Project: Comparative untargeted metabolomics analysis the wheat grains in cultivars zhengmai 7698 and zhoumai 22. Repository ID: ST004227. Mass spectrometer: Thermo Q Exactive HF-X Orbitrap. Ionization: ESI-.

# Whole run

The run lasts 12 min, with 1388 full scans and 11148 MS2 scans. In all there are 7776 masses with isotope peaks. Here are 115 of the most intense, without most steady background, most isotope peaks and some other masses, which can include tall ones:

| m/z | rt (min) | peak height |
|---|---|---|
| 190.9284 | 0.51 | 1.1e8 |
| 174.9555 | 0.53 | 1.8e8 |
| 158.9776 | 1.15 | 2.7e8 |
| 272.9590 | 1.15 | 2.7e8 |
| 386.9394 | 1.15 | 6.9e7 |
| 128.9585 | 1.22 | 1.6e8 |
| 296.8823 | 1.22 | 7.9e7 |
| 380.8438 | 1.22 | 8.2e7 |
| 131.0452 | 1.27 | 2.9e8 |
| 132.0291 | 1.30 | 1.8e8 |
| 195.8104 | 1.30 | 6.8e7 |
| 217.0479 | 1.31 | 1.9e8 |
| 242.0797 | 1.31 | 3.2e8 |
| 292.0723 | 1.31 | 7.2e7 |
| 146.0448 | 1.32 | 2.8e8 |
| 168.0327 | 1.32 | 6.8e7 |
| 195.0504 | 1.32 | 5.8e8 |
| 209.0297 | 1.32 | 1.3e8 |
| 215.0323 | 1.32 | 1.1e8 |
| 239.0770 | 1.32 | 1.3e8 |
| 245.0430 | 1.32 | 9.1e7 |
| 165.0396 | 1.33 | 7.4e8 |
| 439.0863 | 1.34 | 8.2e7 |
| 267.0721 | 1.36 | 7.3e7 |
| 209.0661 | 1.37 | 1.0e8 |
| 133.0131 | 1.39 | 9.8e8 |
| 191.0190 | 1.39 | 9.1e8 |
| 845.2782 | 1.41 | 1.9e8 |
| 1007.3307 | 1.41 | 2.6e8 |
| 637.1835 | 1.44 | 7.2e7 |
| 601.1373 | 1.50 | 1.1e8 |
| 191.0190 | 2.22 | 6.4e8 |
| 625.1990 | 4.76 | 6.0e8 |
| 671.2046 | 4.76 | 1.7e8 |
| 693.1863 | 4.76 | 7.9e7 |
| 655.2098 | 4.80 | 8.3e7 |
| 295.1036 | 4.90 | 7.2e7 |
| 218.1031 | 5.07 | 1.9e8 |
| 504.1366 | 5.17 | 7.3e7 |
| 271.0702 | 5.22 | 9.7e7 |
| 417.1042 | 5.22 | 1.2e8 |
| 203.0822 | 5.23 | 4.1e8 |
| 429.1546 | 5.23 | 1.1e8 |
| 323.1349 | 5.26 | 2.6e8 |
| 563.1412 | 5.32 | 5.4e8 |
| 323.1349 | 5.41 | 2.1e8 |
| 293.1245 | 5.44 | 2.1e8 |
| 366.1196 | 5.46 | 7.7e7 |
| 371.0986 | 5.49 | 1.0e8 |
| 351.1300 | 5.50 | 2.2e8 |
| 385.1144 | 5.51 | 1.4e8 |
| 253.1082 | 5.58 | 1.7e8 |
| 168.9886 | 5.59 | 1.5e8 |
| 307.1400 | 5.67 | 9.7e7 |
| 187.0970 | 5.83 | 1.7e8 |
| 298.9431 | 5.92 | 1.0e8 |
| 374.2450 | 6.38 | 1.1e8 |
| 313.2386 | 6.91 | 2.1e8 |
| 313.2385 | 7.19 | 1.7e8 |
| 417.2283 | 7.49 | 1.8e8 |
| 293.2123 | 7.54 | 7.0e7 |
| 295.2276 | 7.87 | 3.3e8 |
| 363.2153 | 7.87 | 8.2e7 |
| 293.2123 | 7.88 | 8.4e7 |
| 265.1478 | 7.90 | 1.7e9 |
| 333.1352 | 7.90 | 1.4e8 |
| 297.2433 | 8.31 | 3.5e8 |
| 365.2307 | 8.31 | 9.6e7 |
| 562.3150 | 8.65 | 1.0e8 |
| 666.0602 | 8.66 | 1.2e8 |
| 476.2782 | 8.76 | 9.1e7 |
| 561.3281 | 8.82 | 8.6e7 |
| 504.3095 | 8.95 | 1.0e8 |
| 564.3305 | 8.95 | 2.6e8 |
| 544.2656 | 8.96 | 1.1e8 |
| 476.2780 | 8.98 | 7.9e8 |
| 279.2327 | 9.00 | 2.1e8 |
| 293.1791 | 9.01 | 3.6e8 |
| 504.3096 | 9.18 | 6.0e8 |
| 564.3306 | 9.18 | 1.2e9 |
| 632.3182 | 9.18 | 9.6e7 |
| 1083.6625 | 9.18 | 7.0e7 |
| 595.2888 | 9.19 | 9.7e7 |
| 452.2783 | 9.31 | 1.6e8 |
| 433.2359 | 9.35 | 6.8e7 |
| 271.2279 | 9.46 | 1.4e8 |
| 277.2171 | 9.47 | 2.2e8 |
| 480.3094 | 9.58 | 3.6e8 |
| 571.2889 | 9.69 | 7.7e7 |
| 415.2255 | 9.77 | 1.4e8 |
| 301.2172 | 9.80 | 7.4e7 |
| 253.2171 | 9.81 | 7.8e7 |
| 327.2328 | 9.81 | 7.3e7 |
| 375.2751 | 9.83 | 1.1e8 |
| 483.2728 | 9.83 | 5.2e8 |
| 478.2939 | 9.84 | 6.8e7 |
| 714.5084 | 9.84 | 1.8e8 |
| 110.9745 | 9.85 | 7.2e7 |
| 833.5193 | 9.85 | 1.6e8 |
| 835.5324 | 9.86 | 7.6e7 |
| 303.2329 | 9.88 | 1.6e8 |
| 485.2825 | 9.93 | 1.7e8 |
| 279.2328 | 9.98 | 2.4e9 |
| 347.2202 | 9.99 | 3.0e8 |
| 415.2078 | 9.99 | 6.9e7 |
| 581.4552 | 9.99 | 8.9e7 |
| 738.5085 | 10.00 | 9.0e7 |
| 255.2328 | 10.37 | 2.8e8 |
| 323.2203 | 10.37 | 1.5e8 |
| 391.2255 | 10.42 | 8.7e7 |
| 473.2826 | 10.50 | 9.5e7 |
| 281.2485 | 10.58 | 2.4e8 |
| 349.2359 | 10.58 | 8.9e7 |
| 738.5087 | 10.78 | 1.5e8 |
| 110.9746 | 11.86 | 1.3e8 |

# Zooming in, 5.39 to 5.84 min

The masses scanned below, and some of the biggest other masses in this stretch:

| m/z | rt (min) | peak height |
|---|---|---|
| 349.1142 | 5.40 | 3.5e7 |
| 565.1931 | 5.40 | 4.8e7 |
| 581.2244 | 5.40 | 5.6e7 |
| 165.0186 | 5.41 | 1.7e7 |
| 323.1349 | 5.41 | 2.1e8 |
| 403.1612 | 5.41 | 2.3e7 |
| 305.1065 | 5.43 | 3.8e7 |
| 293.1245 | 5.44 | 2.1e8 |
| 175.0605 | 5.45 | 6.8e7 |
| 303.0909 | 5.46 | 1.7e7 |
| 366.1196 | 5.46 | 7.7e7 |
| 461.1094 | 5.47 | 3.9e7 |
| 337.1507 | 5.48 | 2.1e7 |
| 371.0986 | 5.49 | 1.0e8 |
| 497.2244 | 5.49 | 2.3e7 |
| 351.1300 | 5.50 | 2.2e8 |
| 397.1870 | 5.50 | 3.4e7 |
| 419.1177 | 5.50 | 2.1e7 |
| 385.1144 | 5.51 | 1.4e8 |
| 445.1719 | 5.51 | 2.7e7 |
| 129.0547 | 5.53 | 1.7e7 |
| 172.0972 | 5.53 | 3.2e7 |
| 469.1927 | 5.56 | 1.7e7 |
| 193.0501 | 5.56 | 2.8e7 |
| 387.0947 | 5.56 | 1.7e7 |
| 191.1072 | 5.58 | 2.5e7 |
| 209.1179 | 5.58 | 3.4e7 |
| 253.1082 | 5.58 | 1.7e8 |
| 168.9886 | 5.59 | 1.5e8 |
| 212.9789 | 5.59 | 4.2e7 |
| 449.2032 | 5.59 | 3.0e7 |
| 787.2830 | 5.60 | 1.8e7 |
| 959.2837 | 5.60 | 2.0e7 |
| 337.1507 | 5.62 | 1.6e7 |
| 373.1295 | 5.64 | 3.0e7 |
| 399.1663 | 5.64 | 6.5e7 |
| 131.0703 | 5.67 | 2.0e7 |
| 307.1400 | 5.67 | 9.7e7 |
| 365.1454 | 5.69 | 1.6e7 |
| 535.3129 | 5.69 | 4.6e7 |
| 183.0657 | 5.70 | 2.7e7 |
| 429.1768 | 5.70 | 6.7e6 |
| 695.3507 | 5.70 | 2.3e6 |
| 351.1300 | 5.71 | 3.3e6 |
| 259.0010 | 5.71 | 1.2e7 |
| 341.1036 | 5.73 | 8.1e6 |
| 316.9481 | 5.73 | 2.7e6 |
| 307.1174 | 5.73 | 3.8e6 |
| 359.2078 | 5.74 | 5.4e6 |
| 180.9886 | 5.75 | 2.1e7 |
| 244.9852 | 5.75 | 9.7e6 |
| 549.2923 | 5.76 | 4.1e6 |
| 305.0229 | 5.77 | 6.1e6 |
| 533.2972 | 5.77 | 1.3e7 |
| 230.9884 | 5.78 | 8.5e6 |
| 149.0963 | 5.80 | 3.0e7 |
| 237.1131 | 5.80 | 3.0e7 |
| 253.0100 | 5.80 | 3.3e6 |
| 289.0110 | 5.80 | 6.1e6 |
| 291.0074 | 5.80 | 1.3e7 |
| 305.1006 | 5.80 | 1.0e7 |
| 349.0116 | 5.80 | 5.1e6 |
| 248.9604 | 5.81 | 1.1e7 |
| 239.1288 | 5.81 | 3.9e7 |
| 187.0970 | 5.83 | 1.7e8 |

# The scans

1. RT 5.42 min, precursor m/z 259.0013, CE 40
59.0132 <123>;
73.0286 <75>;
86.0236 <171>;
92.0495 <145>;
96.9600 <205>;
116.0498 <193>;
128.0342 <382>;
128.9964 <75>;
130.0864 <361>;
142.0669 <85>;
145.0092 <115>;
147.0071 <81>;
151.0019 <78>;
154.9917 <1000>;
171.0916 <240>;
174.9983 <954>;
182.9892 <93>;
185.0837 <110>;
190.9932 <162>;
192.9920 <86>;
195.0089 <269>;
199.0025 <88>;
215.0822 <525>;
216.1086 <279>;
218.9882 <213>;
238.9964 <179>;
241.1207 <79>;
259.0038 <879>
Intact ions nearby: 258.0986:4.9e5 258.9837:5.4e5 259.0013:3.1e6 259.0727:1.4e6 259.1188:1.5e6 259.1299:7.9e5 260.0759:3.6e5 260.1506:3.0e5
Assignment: No formula scored well. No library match. The spectrum may be mixed.

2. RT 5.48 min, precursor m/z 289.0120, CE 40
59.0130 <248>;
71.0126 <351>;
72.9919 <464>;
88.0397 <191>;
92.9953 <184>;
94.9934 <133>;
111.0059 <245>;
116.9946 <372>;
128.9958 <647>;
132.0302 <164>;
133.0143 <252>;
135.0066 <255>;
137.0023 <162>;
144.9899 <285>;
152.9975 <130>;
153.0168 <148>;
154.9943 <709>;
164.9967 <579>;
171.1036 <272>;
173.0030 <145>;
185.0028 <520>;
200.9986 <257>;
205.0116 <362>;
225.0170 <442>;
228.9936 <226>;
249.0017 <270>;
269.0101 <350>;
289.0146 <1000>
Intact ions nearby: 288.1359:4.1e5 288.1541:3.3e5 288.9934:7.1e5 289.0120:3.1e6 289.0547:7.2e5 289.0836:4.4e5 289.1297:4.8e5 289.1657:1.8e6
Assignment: No formula scored well. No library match. The spectrum may be mixed.

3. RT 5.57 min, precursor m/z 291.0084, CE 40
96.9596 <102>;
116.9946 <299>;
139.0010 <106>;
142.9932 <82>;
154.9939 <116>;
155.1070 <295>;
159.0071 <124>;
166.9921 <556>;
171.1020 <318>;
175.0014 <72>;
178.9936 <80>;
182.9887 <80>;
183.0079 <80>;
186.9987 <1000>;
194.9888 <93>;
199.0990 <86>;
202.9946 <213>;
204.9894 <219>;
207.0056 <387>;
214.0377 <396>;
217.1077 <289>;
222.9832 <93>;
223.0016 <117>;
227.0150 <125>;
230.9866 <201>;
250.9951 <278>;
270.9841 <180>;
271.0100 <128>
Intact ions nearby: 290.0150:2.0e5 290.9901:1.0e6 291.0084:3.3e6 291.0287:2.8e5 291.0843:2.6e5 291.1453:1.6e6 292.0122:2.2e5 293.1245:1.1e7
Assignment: Mass differences fit C2H4O2 to 230.9866. No formula scored well. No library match.

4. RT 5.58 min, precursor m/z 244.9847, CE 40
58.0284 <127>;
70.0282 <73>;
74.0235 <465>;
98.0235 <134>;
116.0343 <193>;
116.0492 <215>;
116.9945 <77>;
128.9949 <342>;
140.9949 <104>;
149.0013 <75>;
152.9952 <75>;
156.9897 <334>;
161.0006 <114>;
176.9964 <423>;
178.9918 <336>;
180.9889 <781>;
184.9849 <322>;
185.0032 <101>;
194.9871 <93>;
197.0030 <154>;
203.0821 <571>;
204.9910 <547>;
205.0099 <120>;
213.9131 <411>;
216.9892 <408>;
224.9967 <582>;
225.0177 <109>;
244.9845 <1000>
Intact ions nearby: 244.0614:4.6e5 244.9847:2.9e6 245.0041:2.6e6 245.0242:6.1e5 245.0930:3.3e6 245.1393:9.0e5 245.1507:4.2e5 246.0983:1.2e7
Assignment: Mass differences fit CO to 216.9892. No formula scored well. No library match. The spectrum may be mixed.

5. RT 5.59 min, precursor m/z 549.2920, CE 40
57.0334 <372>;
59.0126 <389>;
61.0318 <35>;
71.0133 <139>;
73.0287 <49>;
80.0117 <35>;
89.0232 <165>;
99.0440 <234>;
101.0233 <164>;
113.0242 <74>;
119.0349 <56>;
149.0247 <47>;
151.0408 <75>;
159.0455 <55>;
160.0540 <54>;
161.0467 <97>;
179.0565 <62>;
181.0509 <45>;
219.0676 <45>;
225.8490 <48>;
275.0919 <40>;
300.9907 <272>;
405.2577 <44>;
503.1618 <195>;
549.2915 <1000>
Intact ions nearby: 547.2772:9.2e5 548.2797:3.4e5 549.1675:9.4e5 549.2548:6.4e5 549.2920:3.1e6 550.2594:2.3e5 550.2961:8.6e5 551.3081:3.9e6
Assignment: No formula scored well. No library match.

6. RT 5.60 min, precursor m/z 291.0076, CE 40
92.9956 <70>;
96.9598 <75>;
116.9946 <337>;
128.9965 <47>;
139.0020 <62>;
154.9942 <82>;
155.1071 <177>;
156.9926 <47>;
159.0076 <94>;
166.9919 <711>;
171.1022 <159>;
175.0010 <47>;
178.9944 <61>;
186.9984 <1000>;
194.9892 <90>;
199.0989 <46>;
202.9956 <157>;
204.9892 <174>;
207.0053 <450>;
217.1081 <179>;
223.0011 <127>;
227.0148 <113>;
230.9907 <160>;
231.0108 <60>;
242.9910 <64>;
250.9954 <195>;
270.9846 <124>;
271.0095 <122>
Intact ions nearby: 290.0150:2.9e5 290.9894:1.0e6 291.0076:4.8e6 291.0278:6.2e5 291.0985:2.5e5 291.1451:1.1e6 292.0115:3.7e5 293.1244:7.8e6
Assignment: No formula scored well. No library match.

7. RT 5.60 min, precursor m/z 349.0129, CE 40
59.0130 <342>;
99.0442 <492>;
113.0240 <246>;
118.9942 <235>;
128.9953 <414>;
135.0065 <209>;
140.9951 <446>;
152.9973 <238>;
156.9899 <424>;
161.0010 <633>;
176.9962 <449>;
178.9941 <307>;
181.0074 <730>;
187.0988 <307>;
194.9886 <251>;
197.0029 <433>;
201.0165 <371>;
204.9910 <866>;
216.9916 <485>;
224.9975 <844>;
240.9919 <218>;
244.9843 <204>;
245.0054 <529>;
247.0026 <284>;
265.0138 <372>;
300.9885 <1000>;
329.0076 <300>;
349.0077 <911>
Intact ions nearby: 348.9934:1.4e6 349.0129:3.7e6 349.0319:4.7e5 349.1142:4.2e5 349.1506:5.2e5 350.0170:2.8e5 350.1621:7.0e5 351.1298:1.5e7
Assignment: No formula scored well. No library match. The spectrum may be mixed.

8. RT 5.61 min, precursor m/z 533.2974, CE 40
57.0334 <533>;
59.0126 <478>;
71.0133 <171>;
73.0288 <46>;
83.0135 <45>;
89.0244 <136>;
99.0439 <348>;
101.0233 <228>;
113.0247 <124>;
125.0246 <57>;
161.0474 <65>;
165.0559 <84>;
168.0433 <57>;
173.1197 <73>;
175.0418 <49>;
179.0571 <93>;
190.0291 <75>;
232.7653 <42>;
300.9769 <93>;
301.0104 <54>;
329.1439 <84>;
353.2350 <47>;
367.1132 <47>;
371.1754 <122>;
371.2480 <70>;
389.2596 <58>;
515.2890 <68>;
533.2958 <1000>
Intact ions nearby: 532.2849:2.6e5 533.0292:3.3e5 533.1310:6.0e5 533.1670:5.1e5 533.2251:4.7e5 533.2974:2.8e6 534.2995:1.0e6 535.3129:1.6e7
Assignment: No formula scored well. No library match.

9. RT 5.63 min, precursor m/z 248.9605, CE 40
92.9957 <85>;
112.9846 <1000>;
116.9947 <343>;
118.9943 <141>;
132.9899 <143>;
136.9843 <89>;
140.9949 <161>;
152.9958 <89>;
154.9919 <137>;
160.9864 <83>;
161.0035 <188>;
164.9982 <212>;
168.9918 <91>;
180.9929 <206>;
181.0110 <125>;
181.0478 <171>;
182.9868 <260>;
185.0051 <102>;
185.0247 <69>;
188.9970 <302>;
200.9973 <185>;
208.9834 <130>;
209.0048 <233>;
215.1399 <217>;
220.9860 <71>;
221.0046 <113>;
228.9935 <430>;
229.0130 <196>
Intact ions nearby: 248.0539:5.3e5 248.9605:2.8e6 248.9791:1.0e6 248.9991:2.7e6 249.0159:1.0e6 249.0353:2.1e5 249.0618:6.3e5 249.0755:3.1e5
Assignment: No formula scored well. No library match. The spectrum may be mixed.

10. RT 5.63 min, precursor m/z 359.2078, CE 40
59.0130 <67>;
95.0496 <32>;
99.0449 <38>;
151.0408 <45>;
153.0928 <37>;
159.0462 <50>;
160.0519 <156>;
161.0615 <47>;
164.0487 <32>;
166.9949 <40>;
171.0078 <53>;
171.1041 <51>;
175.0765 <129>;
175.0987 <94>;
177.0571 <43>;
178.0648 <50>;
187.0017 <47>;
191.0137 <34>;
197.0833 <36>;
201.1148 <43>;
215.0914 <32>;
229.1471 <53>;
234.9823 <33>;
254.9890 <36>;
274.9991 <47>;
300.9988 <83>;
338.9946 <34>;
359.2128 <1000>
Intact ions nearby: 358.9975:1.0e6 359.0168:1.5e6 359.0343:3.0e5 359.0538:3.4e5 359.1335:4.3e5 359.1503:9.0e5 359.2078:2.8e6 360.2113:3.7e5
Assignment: No formula scored well. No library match. The spectrum may be mixed.

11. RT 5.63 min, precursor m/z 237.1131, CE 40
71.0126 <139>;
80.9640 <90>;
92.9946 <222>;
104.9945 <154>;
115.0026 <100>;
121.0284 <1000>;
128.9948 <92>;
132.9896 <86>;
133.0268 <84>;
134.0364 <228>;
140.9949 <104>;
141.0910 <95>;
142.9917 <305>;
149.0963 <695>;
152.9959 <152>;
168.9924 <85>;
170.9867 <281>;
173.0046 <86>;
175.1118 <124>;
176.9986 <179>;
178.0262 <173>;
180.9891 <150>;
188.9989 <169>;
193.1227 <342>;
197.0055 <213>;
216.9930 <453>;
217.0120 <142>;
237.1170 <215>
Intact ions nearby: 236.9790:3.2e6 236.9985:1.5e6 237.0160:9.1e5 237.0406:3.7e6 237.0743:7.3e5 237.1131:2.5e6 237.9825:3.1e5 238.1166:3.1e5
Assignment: Tentative composition C13H17O4-. The spectrum may be mixed.

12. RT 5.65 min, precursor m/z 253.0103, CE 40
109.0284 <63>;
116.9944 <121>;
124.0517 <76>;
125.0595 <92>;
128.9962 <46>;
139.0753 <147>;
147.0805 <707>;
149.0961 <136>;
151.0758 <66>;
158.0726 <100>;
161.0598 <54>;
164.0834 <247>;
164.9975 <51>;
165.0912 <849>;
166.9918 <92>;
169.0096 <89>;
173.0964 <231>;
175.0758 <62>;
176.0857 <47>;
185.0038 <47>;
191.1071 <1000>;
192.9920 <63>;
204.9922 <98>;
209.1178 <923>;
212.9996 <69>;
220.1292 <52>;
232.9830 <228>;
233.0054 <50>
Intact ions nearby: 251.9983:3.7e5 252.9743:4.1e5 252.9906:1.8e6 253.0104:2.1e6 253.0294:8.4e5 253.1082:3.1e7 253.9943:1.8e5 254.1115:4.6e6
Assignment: No formula scored well. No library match. The spectrum may be mixed.

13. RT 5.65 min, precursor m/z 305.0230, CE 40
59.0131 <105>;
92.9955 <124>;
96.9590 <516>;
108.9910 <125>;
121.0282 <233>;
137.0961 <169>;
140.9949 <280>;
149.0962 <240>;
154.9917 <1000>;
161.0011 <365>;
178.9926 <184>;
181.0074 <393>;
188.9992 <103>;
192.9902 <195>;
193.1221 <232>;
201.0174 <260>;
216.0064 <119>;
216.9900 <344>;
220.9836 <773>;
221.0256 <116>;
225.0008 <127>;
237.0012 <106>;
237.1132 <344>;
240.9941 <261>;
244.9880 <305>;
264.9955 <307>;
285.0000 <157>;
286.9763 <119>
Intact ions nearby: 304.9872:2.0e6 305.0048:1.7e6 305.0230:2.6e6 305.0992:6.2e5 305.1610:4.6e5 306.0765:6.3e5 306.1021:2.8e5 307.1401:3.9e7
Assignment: No formula scored well. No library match. The spectrum may be mixed.

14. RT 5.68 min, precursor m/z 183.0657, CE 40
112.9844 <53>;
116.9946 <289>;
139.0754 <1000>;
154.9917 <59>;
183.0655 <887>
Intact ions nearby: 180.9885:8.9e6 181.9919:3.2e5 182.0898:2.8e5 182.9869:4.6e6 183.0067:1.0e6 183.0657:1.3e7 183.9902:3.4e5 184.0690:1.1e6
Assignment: Mass differences fit CO2 to 139.0754. Tentative formulas, best first: C9H11O4- 0.72. Top candidate: [M-H]- of C9H12O4. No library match.

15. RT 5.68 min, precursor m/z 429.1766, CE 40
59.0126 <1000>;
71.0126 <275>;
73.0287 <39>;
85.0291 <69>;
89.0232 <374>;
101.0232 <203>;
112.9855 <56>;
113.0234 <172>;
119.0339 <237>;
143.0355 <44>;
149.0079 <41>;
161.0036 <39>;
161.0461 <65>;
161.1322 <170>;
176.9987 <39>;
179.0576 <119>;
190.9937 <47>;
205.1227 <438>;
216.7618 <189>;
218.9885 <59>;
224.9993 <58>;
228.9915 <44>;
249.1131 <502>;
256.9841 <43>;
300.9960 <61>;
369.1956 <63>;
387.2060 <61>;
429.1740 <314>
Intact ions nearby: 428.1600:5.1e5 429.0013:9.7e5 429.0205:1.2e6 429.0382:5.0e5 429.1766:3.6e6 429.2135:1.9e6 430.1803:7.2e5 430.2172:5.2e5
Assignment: Tentative composition C20H29O10-. This scan alone may not settle the call. The spectrum may be mixed.
Fragment ions:
- 59.0126 C2H3O2-
- 71.0126 C3H3O2-
- 85.0291 C4H5O2-
- 89.0232 C3H5O3-
- 101.0232 C4H5O3-
- 113.0234 C5H5O3-
- 119.0339 C4H7O4-
- 149.0079 C4H5O6-
- 161.1322 C12H17-
- 205.1227 C13H17O2-
- 429.1740 precursor

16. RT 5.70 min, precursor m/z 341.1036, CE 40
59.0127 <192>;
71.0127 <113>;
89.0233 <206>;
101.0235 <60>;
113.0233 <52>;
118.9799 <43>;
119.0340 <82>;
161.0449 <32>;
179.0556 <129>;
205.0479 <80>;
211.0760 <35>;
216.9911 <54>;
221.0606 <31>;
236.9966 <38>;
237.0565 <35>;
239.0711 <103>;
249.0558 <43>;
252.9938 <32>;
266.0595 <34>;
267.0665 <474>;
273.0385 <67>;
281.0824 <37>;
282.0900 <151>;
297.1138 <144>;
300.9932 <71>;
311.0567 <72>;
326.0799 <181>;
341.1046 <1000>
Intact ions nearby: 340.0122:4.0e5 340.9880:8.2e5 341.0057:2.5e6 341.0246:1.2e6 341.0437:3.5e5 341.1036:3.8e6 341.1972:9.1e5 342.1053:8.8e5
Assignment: No formula scored well. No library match. The spectrum may be mixed.

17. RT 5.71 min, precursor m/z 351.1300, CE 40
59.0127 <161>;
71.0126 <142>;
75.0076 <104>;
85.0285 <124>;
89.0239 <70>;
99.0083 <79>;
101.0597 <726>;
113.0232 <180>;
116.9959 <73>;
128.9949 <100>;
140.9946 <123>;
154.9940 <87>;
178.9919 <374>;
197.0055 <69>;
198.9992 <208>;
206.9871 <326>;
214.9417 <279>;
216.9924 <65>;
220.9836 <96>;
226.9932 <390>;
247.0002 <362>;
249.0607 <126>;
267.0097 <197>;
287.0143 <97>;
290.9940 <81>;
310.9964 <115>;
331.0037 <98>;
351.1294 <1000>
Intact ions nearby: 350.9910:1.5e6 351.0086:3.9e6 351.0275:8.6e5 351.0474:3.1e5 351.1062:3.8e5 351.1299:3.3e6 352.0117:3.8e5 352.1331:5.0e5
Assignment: C14H23O10-; most likely C14H24O10 as [M-H]-. No structure assigned. The spectrum may be mixed.

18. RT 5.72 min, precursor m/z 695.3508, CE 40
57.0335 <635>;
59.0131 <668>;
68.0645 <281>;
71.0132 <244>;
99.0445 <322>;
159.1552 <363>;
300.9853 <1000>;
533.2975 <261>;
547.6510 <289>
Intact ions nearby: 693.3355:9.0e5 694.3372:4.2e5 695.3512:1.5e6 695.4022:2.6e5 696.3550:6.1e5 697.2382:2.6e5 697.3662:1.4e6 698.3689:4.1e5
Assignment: No formula scored well. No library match.

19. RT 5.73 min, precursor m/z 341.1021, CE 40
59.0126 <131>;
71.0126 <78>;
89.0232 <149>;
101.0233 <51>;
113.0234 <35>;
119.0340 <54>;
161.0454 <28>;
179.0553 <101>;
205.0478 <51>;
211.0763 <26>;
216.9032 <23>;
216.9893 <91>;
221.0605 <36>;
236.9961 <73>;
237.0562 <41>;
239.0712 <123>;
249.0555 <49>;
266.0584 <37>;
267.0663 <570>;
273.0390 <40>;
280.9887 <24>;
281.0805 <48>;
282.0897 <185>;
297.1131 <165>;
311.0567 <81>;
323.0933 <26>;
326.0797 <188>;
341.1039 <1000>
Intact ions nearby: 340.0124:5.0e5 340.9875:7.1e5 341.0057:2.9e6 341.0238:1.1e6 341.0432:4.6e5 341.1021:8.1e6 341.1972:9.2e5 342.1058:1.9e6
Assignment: No formula scored well. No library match.

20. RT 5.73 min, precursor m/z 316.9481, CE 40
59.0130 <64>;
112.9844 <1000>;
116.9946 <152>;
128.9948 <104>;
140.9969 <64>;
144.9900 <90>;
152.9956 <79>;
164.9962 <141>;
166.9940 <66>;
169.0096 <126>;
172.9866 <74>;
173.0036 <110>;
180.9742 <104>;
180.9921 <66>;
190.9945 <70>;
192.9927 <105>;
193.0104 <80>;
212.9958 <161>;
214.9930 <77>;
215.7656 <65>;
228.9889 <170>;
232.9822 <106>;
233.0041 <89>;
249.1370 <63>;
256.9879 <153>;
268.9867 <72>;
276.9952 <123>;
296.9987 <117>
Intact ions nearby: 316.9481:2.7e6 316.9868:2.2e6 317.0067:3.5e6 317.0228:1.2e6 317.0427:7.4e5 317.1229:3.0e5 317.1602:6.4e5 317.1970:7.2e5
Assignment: Reads as salt cluster ion (C5HO6F6Na2-). This scan alone may not settle the call. The spectrum may be mixed.

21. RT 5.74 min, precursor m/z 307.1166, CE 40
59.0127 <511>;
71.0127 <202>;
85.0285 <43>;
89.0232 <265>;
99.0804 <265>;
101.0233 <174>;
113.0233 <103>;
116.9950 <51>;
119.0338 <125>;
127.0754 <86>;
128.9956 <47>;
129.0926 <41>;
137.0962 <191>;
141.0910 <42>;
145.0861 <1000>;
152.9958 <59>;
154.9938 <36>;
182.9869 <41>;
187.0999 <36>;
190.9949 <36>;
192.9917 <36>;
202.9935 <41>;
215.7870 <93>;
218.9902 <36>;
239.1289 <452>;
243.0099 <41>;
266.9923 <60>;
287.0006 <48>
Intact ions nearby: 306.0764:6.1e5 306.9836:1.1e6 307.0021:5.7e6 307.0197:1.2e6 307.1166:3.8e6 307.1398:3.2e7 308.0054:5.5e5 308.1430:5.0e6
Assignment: C14H20NaO6-; most likely C13H20O4 as [M-H+HCOONa]-. No structure assigned. Another ion of the same compound would help confirm this. The spectrum may be mixed.
Fragment ions:
- 59.0127 C2H3O2-
- 71.0127 C3H3O2-
- 85.0285 C4H5O2-
- 89.0232 C3H5O3-
- 99.0804 C6H11O-
- 101.0233 C4H5O3-
- 113.0233 C5H5O3- loss of C9H15NaO3
- 119.0338 C4H7O4- loss of C10H13NaO2
- 127.0754 C7H11O2- loss of C7H9NaO4
- 137.0962 C9H13O- loss of C5H7NaO5
- 141.0910 C8H13O2- loss of C6H7NaO4
- 145.0861 C7H13O3- loss of C7H7NaO3

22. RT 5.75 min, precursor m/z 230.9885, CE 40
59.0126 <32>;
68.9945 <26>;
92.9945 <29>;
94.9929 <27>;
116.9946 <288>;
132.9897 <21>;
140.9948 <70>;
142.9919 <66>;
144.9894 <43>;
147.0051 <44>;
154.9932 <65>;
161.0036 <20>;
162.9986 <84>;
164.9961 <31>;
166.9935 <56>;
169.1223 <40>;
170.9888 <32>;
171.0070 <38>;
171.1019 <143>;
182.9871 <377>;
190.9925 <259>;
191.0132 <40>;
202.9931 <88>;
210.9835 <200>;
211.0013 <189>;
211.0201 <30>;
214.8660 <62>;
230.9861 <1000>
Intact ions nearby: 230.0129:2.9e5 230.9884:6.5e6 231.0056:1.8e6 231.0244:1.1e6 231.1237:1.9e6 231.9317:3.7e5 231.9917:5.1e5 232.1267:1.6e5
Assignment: Mass differences fit CO to 202.9931. No formula scored well. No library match.

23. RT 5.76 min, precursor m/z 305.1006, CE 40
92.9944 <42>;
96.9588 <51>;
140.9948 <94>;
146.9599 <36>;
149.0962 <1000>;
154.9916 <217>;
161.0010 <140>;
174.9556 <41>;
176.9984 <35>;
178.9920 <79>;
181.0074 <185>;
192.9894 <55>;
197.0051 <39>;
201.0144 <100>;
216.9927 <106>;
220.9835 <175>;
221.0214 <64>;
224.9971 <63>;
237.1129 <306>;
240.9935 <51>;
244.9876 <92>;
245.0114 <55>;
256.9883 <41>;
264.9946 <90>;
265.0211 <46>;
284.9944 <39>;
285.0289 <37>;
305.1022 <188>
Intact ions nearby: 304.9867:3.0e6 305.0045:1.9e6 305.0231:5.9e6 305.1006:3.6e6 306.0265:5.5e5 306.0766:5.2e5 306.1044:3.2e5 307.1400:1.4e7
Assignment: Composition C14H18NaO6-; not identified further. Another ion of the same compound would help confirm this. The spectrum may be mixed.

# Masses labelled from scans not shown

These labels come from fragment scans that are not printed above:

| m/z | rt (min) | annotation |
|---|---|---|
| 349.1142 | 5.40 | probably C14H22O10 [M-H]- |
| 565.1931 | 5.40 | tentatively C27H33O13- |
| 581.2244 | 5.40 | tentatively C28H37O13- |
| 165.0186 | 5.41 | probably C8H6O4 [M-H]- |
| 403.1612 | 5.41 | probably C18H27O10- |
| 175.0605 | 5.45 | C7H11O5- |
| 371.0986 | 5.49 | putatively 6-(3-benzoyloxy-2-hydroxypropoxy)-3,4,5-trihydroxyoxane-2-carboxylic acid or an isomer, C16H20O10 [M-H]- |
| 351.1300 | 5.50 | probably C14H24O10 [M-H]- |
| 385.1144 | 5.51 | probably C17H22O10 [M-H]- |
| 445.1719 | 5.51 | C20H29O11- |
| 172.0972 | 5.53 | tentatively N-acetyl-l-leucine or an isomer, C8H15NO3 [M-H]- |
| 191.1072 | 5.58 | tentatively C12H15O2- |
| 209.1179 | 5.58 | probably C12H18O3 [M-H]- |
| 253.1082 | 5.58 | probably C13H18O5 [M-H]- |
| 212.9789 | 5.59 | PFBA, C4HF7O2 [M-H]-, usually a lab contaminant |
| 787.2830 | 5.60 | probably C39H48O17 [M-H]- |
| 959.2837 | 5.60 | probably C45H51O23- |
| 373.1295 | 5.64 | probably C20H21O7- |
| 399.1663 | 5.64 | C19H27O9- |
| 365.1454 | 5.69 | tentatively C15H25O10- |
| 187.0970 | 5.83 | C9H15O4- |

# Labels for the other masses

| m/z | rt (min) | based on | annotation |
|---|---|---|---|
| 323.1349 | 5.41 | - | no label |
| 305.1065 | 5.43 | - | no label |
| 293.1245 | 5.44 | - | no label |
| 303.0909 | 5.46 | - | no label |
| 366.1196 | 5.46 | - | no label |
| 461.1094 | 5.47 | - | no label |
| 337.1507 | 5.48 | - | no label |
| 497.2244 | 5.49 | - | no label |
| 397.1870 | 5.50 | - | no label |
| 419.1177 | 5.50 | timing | probably [M-H+HCOONa]- of the molecule that gives 351.1300 (C14H24O10) |
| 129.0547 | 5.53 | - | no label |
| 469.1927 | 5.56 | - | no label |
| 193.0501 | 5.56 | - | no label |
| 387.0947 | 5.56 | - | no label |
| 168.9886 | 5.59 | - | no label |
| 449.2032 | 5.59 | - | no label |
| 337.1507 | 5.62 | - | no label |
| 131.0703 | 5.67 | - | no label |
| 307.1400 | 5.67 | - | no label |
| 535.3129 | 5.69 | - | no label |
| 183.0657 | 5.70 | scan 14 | no label |
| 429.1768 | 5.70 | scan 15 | tentatively C20H29O10- (the spectrum may be mixed) |
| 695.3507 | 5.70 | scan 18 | no label |
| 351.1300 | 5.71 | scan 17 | probably C14H24O10 [M-H]- (the spectrum may be mixed) |
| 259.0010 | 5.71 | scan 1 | no label |
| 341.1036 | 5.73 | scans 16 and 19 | no label |
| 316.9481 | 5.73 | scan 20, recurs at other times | probably a salt cluster ion (perhaps background, or a peak's tail) |
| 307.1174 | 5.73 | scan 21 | probably C13H20O4 [M-H+HCOONa]- (the spectrum may be mixed) |
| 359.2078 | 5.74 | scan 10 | no label |
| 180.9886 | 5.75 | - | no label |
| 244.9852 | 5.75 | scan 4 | no label |
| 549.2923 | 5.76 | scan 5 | no label |
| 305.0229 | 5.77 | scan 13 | no label |
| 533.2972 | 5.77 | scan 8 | no label |
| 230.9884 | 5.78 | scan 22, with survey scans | probably an isotope peak of 228.9896 |
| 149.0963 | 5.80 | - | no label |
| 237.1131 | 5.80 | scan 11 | tentatively C13H17O4- (the spectrum may be mixed) |
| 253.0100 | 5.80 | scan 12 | no label |
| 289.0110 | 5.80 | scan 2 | no label |
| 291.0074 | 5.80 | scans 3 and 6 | no label |
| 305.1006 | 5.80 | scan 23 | probably C14H18NaO6- (the spectrum may be mixed) |
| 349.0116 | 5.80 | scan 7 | no label |
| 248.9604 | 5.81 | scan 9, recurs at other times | no label (perhaps background, or a peak's tail) |
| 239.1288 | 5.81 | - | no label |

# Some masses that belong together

- At 5.50 min, 2 masses probably come from one molecule, C14H24O10: 351.1300 [M-H]- and 419.1177 [M-H+HCOONa]-.